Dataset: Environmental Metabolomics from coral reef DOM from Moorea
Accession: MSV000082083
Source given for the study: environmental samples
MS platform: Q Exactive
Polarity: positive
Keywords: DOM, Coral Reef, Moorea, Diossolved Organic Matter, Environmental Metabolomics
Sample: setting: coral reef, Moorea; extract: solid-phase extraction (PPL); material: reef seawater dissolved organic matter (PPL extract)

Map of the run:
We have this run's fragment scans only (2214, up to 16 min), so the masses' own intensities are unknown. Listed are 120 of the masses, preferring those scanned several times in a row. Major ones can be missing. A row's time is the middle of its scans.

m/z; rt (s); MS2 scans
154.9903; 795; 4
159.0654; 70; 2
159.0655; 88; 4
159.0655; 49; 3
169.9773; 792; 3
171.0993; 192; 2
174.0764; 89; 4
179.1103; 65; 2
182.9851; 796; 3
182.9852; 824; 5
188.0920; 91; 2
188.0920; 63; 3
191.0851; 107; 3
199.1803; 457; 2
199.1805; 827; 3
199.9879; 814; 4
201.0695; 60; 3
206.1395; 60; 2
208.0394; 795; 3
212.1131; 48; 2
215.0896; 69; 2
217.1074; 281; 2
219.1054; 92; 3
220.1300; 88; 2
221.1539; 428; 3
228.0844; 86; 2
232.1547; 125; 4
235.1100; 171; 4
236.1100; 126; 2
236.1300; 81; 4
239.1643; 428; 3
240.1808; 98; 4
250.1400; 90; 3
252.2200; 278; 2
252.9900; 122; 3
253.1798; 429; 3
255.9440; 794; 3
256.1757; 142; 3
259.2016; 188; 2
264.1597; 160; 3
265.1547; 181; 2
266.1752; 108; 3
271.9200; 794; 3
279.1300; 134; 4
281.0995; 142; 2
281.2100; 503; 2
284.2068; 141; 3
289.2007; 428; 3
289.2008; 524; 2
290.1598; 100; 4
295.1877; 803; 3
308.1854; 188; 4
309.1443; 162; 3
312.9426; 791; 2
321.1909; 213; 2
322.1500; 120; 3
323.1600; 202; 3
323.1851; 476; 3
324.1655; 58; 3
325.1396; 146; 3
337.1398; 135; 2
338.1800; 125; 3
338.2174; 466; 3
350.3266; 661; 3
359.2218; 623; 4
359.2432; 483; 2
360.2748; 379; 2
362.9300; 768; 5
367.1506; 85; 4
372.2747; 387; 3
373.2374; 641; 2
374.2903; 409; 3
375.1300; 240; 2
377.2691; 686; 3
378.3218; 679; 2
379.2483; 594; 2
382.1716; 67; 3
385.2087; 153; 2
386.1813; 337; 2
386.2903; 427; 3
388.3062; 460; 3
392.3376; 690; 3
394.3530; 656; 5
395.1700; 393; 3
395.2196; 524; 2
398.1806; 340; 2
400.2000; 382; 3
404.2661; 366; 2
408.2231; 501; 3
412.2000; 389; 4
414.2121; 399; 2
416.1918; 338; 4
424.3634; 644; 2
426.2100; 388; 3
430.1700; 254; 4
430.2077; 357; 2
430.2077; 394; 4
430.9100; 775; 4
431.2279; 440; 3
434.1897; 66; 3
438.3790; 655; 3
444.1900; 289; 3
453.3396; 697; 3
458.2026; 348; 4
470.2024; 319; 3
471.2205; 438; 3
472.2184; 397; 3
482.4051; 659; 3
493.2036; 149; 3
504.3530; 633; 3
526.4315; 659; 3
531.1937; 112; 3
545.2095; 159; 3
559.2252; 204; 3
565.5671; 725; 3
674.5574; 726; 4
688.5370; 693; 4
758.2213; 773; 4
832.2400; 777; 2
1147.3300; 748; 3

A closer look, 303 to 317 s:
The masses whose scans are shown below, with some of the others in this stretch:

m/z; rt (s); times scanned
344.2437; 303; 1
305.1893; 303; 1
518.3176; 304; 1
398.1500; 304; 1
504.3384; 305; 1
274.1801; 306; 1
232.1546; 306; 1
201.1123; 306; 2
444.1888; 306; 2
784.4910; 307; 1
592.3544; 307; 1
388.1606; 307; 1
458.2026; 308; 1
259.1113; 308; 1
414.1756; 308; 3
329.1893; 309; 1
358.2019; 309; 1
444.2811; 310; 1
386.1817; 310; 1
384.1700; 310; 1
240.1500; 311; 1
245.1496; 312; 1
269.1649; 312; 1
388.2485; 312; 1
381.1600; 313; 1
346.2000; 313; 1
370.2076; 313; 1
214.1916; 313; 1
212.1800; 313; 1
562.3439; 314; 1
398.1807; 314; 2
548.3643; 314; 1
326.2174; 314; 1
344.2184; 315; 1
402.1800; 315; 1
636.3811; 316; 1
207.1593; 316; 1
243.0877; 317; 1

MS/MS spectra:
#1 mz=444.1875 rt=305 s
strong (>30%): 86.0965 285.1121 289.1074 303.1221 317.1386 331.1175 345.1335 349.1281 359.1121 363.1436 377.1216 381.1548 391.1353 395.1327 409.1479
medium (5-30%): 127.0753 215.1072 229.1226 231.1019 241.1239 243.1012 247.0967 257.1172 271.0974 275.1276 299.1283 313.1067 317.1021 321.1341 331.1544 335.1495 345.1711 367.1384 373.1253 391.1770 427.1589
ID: Ion formula C20H30NO10+; adduct and structure open. Estimated probability 1.00.

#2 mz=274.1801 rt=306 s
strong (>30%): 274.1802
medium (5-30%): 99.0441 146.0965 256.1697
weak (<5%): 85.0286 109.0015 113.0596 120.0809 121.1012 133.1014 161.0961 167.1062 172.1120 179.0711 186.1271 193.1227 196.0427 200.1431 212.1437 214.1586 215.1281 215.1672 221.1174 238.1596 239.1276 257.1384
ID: Fragment formulas: 256.1697 C17H22NO+, 212.1437 C15H18N+, 146.0965 C10H12N+, 99.0441 C5H7O2+. Ion C17H24NO2+, likely [M+H]+ of C17H23NO2; structure open. Estimated probability 0.84.

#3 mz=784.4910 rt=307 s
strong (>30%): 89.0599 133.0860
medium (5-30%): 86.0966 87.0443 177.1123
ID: Fragments: 177.1123 C8H17O4+, 133.0860 C6H13O3+, 89.0599 C4H9O2+, 87.0443 C4H7O2+. [M+NH4]+ of C34H70O18, probably HO-PEG17-OH, OCCOCCOCCOCCOCCOCCOCCOCCOCCOCCOCCOCCOCCOCCOCCOCCOCCO. Estimated probability 0.86. Likely class: Organooxygen compounds.
Chance of each structure for C34H70O18 [M+NH4]+:
- HO-PEG17-OH, OCCOCCOCCOCCOCCOCCOCCOCCOCCOCCOCCOCCOCCOCCOCCOCCOCCO (86%)
- something else (14%)

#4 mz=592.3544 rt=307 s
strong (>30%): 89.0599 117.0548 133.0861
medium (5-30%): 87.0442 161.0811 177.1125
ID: [M+NH4]+ of C25H50O14, probably COC(=O)COCCOCCOCCOCCOCCOCCOCCOCCOCCOCCOCCO. Estimated probability 0.74. Likely class: Carboxylic acids and derivatives.
Chance of each structure for C25H50O14 [M+NH4]+:
- COC(=O)COCCOCCOCCOCCOCCOCCOCCOCCOCCOCCOCCO (74%)
- something else (26%)

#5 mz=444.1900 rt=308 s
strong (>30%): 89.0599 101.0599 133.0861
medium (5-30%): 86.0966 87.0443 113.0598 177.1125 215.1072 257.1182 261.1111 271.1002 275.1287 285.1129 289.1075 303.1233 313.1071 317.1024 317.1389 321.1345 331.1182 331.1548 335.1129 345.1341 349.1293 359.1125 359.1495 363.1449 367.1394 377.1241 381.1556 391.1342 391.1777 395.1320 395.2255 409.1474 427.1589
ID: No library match. Tentative formulas, best first: C19H31N3O7P+, score 0.21. Low-mass fragments fit 133.0861 C6H13O3+, 113.0598 C6H9O2+, 101.0599 C5H9O2+, 89.0599 C4H9O2+, 87.0443 C4H7O2+. Often a marker: 133.0861 (polyethylene glycol unit), 89.0599 (polyethylene glycol unit); isomers are possible.

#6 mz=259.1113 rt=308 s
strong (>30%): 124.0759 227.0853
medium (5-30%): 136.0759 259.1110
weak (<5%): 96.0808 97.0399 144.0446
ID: [M+H]+ of C11H18N2O3S; probably COC(=O)CCCCC1SCC2NC(=O)NC21 or a near isomer. Estimated probability 0.76. Likely class: Biotin and derivatives.
Chance of each structure for C11H18N2O3S [M+H]+:
- COC(=O)CCCCC1SCC2NC(=O)NC21 (18%)
- something else (82%)

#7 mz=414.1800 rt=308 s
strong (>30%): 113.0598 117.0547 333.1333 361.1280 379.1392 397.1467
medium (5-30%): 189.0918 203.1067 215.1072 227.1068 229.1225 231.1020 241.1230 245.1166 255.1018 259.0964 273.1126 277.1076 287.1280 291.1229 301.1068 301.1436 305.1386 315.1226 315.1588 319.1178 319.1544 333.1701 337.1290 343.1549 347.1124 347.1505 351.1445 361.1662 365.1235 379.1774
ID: Likely metal adduct ion. Estimated probability 0.67.

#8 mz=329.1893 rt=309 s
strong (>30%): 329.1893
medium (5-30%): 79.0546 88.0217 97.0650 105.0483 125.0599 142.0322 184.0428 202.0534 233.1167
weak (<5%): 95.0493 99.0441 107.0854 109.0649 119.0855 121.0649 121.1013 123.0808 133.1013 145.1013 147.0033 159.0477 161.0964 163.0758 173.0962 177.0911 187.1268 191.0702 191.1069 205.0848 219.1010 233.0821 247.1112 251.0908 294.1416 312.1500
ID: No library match. Tentative formulas, best first: C16H29N2O3S+, score 0.43. Low-mass fragments fit 125.0599 C7H9O2+, 99.0441 C5H7O2+, 97.0650 C6H9O+, 95.0493 C6H7O+, 79.0546 C6H7+.

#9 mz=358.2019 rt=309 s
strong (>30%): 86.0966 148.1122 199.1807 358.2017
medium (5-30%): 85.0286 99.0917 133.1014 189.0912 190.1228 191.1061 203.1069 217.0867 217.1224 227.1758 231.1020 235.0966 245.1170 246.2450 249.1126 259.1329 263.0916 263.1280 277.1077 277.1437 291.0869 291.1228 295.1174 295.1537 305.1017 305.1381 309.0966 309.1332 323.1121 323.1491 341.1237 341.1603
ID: Tentative composition C21H28NO4+. This ion alone may not settle the call.

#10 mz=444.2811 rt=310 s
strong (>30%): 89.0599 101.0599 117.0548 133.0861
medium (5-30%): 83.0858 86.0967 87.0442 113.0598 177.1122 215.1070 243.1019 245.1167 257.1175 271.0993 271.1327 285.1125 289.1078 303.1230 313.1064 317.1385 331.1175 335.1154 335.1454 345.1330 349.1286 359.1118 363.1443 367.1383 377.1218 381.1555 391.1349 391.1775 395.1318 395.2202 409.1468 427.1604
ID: Ion C19H42NO10+, likely [M+NH4]+ of C19H38O10; structure open. A better scan would help confirm this. Estimated probability 0.83.

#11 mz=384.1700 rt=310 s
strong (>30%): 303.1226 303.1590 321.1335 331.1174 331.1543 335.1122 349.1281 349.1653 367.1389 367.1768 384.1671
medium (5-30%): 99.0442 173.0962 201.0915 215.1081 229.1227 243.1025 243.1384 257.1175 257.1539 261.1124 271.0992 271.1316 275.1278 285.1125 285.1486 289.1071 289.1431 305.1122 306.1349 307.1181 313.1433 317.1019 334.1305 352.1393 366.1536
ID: Likely metal adduct ion. Estimated probability 0.78.

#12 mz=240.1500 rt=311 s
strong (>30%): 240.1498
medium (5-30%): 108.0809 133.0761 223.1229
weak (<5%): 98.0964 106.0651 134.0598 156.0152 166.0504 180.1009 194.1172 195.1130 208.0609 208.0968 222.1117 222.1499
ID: Ditolylguanidine, Cc1ccccc1N=C(N)Nc1ccccc1C; C15H17N3, [M+H]+. No standard was run. Estimated probability 0.92. Likely class: Benzene and substituted derivatives.
Chance of each structure for C15H17N3 [M+H]+:
- Ditolylguanidine, Cc1ccccc1N=C(N)Nc1ccccc1C (92%)
- something else (8%)

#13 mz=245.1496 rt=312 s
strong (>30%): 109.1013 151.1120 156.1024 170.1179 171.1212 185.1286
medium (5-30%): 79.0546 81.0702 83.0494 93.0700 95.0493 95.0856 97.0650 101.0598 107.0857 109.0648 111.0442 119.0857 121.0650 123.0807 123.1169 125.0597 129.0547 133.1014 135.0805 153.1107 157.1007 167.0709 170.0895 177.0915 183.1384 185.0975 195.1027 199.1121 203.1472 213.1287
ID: Ion formula C11H21N2O4+; adduct and structure open. A better scan would help confirm this. Estimated probability 0.97.

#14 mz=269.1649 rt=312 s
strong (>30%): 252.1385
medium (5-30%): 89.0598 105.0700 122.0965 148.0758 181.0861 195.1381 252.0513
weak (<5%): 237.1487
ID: Ion C17H21N2O+, likely [M+H]+ of C17H20N2O; structure open. A better scan would help confirm this. Estimated probability 0.84.
Chance of each structure for C17H20N2O [M+H]+:
- 2-(2-aminoethyl)-N-(2-phenylethyl)benzamide, NCCc1ccccc1C(=O)NCCc1ccccc1 (29%)
- 2-[2-(aminomethyl)phenyl]-N-(2-phenylethyl)acetamide, NCc1ccccc1CC(=O)NCCc1ccccc1 (3%)
- something else (68%)

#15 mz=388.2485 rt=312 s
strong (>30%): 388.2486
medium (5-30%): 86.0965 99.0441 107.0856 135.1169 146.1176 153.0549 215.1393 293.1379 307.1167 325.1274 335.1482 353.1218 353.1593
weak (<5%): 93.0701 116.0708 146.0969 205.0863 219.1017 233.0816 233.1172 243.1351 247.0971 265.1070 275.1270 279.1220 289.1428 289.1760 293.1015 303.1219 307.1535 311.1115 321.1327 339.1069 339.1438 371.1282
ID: Tentative composition C23H34NO4+. A better scan would help confirm this.

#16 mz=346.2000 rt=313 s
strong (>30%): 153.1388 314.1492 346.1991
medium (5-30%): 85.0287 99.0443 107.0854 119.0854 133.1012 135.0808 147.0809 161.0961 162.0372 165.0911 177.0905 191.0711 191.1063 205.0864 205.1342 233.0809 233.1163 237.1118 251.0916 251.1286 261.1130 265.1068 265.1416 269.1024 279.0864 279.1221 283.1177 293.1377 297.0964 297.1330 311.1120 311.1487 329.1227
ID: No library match. No confident formula. Low-mass fragments fit 153.1388 C9H17N2+, 135.0808 C9H11O+, 119.0854 C9H11+, 99.0443 C5H7O2+, 85.0287 C4H5O2+.

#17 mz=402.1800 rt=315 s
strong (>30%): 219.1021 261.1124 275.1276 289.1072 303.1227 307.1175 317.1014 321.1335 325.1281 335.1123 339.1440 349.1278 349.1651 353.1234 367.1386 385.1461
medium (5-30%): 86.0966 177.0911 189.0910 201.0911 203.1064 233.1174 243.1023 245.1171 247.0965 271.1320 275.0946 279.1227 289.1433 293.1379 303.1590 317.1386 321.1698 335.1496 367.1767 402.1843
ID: Likely metal adduct ion. Estimated probability 0.70.

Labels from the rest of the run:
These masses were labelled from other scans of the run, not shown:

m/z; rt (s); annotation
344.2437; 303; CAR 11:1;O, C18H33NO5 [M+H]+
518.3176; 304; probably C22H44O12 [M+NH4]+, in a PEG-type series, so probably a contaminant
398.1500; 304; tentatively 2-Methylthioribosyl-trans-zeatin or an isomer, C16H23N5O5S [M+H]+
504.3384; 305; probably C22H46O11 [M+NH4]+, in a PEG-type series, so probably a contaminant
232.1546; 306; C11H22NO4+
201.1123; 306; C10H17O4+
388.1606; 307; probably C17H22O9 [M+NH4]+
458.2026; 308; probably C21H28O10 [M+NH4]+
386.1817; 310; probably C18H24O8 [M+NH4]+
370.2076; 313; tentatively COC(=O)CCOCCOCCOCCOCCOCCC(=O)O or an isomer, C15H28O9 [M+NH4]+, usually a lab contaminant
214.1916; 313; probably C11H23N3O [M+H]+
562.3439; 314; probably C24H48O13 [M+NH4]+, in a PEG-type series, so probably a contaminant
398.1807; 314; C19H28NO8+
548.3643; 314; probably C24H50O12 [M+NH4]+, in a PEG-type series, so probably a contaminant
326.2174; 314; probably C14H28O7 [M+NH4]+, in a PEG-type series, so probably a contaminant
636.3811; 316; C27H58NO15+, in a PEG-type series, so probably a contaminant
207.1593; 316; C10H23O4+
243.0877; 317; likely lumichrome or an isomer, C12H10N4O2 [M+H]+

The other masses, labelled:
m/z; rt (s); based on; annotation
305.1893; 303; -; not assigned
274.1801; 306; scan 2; probably C17H23NO2 [M+H]+
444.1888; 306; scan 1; C20H30NO10+
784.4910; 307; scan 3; likely HO-PEG17-OH, C34H70O18 [M+NH4]+, usually a lab contaminant
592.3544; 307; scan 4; likely COC(=O)COCCOCCOCCOCCOCCOCCOCCOCCOCCOCCOCCO, C25H50O14 [M+NH4]+, usually a lab contaminant
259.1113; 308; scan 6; likely COC(=O)CCCCC1SCC2NC(=O)NC21 or an isomer, C11H18N2O3S [M+H]+
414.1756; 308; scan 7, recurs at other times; probably a metal adduct ion (perhaps background, or a peak's tail)
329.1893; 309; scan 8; not assigned
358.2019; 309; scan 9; tentatively C21H28NO4+
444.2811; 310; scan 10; probably C19H38O10 [M+NH4]+
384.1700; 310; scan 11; probably a metal adduct ion
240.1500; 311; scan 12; Ditolylguanidine, C15H17N3 [M+H]+, usually a lab contaminant
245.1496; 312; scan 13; probably C11H21N2O4+
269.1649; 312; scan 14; probably C17H20N2O [M+H]+
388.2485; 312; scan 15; tentatively C23H34NO4+
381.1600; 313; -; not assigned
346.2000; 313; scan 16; not assigned
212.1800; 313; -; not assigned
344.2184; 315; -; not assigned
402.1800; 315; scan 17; probably a metal adduct ion